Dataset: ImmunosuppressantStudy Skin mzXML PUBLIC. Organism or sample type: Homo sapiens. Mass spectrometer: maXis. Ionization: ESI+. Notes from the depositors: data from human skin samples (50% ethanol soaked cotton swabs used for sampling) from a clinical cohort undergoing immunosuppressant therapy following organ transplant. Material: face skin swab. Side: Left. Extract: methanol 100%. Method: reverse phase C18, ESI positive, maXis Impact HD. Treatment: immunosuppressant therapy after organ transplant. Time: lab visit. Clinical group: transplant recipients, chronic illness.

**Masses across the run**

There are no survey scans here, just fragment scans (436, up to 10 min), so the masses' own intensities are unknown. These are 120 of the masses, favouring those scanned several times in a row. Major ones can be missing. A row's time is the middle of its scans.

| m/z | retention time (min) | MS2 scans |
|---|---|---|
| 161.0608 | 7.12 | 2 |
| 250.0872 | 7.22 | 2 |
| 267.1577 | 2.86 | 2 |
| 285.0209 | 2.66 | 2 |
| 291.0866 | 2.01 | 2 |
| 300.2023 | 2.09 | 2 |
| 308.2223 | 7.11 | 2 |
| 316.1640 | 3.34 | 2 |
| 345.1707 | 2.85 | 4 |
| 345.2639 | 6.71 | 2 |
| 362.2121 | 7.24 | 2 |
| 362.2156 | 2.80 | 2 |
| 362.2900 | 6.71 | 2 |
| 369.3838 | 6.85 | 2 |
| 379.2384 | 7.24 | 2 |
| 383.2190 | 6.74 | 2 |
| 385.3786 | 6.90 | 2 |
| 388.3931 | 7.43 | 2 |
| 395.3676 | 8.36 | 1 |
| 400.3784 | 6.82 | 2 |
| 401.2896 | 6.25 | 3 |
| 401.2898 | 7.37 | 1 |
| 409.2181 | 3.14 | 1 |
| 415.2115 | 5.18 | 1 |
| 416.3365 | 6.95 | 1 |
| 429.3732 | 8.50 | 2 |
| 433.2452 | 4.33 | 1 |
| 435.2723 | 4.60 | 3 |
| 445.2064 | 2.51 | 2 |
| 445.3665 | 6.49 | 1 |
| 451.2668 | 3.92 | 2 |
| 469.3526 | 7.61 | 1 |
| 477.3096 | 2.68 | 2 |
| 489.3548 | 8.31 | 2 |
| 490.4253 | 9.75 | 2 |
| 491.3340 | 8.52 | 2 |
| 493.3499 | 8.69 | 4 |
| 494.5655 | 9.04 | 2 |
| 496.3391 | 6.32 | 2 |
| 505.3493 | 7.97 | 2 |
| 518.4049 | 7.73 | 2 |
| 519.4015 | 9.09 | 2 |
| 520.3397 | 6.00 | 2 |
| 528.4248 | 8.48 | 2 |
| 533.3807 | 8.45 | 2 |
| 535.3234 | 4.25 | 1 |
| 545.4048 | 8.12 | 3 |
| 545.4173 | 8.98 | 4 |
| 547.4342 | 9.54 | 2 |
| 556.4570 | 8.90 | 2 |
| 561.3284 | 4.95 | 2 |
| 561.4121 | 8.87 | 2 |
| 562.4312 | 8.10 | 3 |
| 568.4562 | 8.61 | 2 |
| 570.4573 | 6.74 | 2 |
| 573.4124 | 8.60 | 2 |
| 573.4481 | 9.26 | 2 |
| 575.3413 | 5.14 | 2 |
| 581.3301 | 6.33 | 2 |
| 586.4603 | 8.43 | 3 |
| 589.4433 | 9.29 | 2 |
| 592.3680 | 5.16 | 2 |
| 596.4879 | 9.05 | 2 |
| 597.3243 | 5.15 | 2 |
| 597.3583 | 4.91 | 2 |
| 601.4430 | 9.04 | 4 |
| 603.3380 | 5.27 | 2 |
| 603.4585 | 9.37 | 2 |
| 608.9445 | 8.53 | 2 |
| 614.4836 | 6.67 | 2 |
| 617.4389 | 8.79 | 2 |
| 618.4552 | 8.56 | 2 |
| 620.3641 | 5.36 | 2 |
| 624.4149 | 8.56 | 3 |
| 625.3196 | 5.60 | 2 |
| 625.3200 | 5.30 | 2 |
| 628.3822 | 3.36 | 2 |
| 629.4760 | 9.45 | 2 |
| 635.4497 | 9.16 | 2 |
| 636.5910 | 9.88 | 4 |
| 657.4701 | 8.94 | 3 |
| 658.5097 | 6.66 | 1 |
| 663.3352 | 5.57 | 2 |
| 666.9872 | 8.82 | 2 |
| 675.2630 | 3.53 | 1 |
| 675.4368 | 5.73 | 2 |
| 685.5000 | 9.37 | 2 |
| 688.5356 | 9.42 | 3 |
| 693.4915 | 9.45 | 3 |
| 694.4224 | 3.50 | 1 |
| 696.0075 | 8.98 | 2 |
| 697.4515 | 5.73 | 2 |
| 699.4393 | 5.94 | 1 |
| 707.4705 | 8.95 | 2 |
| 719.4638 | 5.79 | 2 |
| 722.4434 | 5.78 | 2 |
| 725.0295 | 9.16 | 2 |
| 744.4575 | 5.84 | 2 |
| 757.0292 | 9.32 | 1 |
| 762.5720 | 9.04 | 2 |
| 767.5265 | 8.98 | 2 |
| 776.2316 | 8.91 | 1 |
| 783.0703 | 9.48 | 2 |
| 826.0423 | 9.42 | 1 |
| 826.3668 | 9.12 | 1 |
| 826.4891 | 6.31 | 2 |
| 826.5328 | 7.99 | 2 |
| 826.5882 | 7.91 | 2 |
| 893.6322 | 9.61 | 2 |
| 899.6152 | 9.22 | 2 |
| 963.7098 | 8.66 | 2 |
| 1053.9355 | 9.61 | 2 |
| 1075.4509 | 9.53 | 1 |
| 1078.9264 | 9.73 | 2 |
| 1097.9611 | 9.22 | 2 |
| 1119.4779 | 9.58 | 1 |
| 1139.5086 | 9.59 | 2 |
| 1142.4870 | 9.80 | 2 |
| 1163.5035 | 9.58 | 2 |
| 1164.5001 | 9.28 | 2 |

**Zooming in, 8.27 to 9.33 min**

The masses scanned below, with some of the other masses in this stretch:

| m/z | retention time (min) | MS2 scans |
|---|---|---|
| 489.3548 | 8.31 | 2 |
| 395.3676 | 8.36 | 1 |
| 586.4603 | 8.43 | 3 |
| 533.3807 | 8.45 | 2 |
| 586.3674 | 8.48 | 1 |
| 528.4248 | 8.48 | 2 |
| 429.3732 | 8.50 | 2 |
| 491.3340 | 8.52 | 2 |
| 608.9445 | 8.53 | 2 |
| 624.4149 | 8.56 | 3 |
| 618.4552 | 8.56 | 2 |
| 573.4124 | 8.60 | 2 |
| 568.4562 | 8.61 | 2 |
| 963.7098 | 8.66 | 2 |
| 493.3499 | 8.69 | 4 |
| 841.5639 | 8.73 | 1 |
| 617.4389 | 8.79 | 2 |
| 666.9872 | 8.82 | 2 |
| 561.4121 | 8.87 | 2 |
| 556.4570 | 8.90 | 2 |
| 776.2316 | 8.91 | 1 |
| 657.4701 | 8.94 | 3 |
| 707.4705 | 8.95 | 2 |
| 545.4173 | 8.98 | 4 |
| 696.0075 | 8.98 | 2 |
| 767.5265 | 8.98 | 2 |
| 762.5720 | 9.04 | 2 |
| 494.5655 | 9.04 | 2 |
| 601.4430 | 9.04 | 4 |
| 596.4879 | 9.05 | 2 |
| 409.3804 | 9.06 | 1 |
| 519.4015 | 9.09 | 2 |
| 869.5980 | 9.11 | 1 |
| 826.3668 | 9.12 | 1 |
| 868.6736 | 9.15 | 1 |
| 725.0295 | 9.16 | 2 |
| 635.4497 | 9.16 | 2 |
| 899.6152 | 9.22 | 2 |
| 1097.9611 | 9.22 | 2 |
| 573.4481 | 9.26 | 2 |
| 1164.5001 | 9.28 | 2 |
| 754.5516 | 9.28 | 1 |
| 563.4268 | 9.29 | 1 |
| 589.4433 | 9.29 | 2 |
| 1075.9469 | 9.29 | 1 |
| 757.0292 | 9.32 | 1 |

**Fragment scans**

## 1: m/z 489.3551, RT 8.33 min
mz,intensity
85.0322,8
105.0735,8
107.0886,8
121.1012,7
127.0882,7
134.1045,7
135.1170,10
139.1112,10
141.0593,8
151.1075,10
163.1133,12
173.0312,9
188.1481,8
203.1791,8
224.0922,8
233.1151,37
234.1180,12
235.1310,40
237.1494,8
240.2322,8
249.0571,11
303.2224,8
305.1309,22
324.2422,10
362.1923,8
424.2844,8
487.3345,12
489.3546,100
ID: Tentative composition C28H50NaO5+. This scan alone may not settle the call.

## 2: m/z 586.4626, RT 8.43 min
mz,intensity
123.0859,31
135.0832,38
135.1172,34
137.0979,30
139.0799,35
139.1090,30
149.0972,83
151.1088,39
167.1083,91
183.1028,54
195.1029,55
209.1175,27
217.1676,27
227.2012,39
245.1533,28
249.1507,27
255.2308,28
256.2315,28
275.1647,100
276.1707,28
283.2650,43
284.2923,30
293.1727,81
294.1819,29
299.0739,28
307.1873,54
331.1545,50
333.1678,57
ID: Fragments with one fitting formula: 167.1083 C10H15O2+, 149.0972 C10H13O+, 135.1172 C10H15+. No formula scored well. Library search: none.

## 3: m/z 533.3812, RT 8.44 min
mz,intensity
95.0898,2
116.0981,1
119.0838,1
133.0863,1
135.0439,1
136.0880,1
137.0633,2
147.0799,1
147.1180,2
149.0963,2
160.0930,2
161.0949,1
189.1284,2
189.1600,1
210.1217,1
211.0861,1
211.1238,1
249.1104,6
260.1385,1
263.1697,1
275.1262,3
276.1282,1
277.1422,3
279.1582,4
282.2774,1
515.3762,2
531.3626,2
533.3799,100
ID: Tentative composition C30H54NaO6+. This ion alone may not settle the call. Estimated probability 0.60.
Annotated peaks:
- 533.3799 C30H54NaO6+ (precursor)
- 515.3762 C30H52NaO5+ loss of H2O
- 279.1582 C14H24NaO4+
- 277.1422 C14H22NaO4+
- 275.1262 C14H20NaO4+
- 260.1385 C14H21NaO3+•
- 249.1104 C12H18NaO4+
- 189.1284 C13H17O+
- 161.0949 C9H14NaO+
- 149.0963 C10H13O+
- 147.1180 C11H15+
- 136.0880 C9H12O+•
- 135.0439 C8H7O2+

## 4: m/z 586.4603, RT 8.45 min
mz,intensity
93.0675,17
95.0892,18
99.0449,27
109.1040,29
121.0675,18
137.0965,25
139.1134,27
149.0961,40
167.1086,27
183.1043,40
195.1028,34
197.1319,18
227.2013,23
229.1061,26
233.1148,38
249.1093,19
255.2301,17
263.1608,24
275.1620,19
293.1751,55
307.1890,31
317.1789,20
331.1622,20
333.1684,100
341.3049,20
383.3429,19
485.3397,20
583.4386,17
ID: Fragments with one fitting formula: 167.1086 C10H15O2+, 139.1134 C9H15O+, 99.0449 C5H7O2+. No formula scored well. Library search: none.

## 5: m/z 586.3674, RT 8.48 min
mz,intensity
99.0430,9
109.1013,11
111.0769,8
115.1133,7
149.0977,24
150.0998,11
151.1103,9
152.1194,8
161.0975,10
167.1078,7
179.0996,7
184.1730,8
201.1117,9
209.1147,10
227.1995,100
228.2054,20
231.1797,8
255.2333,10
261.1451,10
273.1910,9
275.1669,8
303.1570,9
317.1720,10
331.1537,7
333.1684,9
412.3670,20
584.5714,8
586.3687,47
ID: Fragments with one fitting formula: 149.0977 C10H13O+, 115.1133 C7H15O+, 109.1013 C8H13+. No formula scored well. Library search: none.

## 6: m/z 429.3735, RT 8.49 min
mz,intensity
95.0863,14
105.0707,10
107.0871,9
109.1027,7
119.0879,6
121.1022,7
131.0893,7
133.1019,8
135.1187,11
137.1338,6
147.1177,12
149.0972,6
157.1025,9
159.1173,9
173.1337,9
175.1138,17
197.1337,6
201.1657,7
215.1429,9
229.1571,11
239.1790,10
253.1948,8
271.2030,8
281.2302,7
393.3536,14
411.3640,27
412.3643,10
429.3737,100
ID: Likely formula C29H48O2 ([M+H]+, ion C29H49O2+). Estimated probability 0.85. Likely class: Steroids and steroid derivatives.
Annotated peaks:
- 429.3737 C29H49O2+ (precursor)
- 411.3640 C29H47O+ loss of H2O
- 393.3536 C29H45+ loss of 2 H2O
- 215.1429 C15H19O+
- 201.1657 C15H21+
- 197.1337 C15H17+
- 173.1337 C13H17+
- 159.1173 C12H15+
- 157.1025 C12H13+
- 149.0972 C10H13O+
- 147.1177 C11H15+
- 137.1338 C10H17+
- 133.1019 C10H13+
- 121.1022 C9H13+
- 109.1027 C8H13+
- 107.0871 C8H11+
- 105.0707 C8H9+
- 95.0863 C7H11+
Possible structures for C29H48O2 [M+H]+ (probability):
- CCC(CCC(C)C1CCC2C3C(=O)C=C4CC(O)CCC4(C)C3CCC12C)C(C)C: 0.23
- 6alpha-hydroxystigmast-4-en-3-one, CCC(CCC(C)C1CCC2C3CC(O)C4=CC(=O)CCC4(C)C3CCC12C)C(C)C: 0.10
- CCC(CCC(C)C1CCC2C3C(C=O)=C4CC(O)CCC4(C)C3CCC12C)C(C)C: 0.05
- other: 0.62

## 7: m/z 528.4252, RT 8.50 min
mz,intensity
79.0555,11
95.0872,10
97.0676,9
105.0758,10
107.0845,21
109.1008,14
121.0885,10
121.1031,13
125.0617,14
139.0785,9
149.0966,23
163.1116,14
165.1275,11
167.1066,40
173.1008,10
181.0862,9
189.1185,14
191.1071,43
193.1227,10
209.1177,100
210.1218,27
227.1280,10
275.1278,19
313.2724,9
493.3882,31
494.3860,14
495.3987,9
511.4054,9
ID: Tentative composition C30H58NO6+. Estimated probability 0.54.
Annotated peaks:
- 494.3860 C29H52NO5+
- 493.3882 C30H53O5+ loss of H2O + NH3
- 227.1280 C12H19O4+
- 209.1177 C12H17O3+
- 193.1227 C12H17O2+
- 191.1071 C12H15O2+
- 181.0862 C10H13O3+
- 167.1066 C10H15O2+
- 165.1275 C11H17O+
- 163.1116 C11H15O+
- 149.0966 C10H13O+
- 109.1008 C8H13+
- 79.0555 C6H7+

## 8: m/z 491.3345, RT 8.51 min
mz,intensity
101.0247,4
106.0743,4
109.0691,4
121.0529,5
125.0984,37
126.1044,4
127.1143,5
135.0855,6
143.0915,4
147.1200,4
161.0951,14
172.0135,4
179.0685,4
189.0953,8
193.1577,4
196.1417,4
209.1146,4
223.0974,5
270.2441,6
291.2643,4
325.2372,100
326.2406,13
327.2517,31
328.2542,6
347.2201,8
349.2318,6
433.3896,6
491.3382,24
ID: Tentative composition C27H48NaO6+.
Annotated peaks:
- 491.3382 C27H48NaO6+ (precursor)
- 347.2201 C19H32NaO4+
- 327.2517 C17H36NaO4+
- 223.0974 C12H15O4+
- 209.1146 C10H18NaO3+
- 193.1577 C11H22NaO+
- 161.0951 C9H14NaO+
- 101.0247 C4H5O3+

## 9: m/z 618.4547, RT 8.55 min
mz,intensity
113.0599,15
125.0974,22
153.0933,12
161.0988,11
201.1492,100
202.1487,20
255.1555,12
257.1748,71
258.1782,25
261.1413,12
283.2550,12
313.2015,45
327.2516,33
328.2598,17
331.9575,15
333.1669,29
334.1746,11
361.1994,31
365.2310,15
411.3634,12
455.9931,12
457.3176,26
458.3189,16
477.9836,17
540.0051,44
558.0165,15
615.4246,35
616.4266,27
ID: Fragments with one fitting formula: 125.0974 C8H13O+. No formula scored well. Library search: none.

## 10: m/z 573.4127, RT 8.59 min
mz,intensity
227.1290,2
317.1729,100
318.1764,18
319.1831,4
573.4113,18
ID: Likely formula C33H58O6 ([M+Na]+, ion C33H58NaO6+). Estimated probability 0.90.
Annotated peaks:
- 573.4113 C33H58NaO6+ (precursor)
- 317.1729 C17H26NaO4+

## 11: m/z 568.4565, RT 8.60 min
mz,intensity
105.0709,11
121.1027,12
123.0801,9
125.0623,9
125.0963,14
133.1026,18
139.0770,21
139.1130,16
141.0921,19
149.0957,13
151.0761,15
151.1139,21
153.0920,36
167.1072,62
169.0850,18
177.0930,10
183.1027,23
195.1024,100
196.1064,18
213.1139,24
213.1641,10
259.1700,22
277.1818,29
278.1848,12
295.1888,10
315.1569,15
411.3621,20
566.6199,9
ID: Appears at about the same time as scan 10, and together they fit one molecule, C33H58O6, as [M+Na]+ there and [M+NH4]+ here. The ion is then C33H62NO6+.
Annotated peaks:
- 277.1818 C17H25O3+
- 259.1700 C17H23O2+
- 213.1641 C16H21+
- 213.1139 C11H17O4+
- 195.1024 C11H15O3+
- 183.1027 C10H15O3+
- 177.0930 C11H13O2+
- 167.1072 C10H15O2+
- 153.0920 C9H13O2+
- 151.0761 C9H11O2+
- 141.0921 C8H13O2+
- 139.1130 C9H15O+
- 139.0770 C8H11O2+
- 133.1026 C10H13+
- 125.0963 C8H13O+
- 123.0801 C8H11O+
- 121.1027 C9H13+
- 105.0709 C8H9+

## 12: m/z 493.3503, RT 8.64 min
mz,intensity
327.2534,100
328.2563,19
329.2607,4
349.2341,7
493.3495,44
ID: Tentative composition C27H50NaO6+.

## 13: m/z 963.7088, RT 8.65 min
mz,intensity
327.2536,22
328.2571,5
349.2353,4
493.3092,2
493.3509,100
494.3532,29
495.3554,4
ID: Ion formula C54H100NaO12+; adduct and structure open. Estimated probability 0.99. Likely class: Glycerolipids.

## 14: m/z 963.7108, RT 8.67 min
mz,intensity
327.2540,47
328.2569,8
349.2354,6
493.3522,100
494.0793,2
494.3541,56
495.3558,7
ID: Ion formula C54H100NaO12+; adduct and structure open. Estimated probability 0.99. Likely class: Glycerolipids.
Annotated peaks:
- 349.2354 C19H34NaO4+

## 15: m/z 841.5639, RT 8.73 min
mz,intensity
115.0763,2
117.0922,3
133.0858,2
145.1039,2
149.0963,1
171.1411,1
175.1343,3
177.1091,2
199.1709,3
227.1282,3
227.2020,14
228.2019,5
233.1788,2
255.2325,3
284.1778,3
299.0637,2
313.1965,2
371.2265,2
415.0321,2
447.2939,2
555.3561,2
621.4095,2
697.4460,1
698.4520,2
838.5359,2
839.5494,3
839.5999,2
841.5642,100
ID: Fragments with one fitting formula: 117.0922 C6H13O2+, 115.0763 C6H11O2+. No formula scored well. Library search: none.

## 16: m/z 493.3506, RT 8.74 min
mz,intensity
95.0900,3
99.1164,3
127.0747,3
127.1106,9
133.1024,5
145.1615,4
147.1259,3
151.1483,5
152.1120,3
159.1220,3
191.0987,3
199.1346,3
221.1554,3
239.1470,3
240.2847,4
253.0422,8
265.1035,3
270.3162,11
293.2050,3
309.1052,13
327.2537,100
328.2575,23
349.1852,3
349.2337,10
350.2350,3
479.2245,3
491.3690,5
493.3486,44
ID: Tentative composition C27H50NaO6+.
Annotated peaks:
- 493.3486 C27H50NaO6+ (precursor)
- 151.1483 C11H19+
- 133.1024 C10H13+

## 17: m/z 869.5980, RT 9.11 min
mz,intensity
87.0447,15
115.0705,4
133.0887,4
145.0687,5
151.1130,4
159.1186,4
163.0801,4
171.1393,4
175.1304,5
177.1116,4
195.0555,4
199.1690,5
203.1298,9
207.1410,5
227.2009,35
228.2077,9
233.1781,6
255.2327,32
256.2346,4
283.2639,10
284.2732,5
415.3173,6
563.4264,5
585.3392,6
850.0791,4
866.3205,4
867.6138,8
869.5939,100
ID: Fragments with one fitting formula: 171.1393 C10H19O2+, 159.1186 C12H15+, 151.1130 C10H15O+, 87.0447 C4H7O2+. No formula scored well. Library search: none.

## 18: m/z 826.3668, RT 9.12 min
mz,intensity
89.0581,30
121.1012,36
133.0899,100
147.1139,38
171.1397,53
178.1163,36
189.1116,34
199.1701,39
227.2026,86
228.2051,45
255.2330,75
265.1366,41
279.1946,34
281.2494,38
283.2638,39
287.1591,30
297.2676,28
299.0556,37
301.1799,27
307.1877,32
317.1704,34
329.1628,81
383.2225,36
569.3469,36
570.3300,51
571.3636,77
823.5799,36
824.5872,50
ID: Fragments with one fitting formula: 171.1397 C10H19O2+, 121.1012 C9H13+. No formula scored well. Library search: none.

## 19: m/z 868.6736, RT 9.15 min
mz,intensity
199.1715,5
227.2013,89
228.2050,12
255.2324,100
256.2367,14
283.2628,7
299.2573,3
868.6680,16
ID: Likely formula C46H90O13 ([M+NH4]+, ion C46H94NO13+). Estimated probability 0.93. Likely class: Glycerolipids.
Annotated peaks:
- 868.6680 C46H94NO13+ (precursor)
- 283.2628 C18H35O2+
- 255.2324 C16H31O2+
- 227.2013 C14H27O2+
- 199.1715 C12H23O2+
Possible structures for C46H90O13 [M+NH4]+ (probability):
- CCCCCCCCCCCCCC(=O)OCCOCCOCCOCCOCCOCCOCCOCCOCCOCCOC(=O)CCCCCCCCCCC (in silico): 0.22
- other: 0.78

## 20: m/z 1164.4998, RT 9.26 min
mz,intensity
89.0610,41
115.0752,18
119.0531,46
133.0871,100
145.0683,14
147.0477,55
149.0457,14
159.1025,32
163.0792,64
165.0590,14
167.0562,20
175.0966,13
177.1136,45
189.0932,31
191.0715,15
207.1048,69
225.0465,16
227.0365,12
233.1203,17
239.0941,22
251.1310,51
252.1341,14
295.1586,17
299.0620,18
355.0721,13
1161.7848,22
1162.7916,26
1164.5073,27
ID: Fragments with one fitting formula: 133.0871 C6H13O3+, 89.0610 C4H9O2+. No formula scored well. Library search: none.

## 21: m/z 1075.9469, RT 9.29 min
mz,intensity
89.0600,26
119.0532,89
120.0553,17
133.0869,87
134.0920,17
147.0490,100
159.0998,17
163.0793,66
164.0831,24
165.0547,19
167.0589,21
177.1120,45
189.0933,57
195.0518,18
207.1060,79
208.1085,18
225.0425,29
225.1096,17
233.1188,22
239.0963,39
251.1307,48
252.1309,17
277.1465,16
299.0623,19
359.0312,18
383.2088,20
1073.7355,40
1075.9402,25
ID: Fragments with one fitting formula: 133.0869 C6H13O3+, 89.0600 C4H9O2+. No formula scored well. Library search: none.

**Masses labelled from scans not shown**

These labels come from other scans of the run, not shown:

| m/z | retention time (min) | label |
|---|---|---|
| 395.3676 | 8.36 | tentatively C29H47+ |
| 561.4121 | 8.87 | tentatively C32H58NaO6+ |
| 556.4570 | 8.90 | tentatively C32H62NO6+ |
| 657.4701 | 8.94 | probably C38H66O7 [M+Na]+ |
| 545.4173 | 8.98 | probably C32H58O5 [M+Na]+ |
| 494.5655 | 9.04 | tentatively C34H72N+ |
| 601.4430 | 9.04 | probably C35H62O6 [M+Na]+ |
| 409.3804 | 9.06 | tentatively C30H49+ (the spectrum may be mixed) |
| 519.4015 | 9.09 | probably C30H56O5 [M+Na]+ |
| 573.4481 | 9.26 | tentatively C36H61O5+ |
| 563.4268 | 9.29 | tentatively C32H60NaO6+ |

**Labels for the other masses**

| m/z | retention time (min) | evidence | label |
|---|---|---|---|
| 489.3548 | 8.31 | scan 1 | tentatively C28H50NaO5+ |
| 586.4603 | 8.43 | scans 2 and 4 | unlabelled |
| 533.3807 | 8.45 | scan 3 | tentatively C30H54NaO6+ |
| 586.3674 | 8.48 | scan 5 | unlabelled |
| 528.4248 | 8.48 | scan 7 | tentatively C30H58NO6+ |
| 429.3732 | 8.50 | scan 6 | probably C29H48O2 [M+H]+ |
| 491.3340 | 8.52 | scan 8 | tentatively C27H48NaO6+ |
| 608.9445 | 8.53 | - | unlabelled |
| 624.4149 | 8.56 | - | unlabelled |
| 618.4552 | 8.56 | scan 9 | unlabelled |
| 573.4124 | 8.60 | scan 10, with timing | probably [M+Na]+ of the molecule that gives 568.4562 (C33H58O6) |
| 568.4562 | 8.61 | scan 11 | probably C33H58O6 [M+NH4]+ |
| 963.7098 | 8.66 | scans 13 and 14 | C54H100NaO12+ |
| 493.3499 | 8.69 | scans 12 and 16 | tentatively C27H50NaO6+ |
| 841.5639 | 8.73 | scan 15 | unlabelled |
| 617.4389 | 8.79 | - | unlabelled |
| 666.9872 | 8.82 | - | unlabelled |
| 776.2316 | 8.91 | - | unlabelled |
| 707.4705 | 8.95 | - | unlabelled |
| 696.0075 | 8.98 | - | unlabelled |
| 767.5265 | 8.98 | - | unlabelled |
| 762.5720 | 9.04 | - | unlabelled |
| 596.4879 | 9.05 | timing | probably [M+NH4]+ of the molecule that gives 601.4430 (C35H62O6) |
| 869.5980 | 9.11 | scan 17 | unlabelled |
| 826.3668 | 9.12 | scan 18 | unlabelled |
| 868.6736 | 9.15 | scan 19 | probably C46H90O13 [M+NH4]+ |
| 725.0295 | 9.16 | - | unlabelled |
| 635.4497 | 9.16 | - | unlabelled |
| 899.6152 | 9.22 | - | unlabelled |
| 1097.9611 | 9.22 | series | probably a PEG-type polymer or detergent, in a series with steps of C2H4O |
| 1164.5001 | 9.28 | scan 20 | unlabelled |
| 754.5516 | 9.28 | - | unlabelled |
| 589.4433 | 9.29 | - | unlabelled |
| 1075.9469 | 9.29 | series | probably a PEG-type polymer or detergent, in a series with steps of C2H4O |
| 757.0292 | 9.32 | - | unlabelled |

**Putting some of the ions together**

- At 8.61 min, 2 masses probably come from one molecule, C33H58O6: 568.4562 [M+NH4]+ and 573.4124 [M+Na]+.
- At 9.04 min, 2 masses probably come from one molecule, C35H62O6: 601.4430 [M+Na]+ and 596.4879 [M+NH4]+.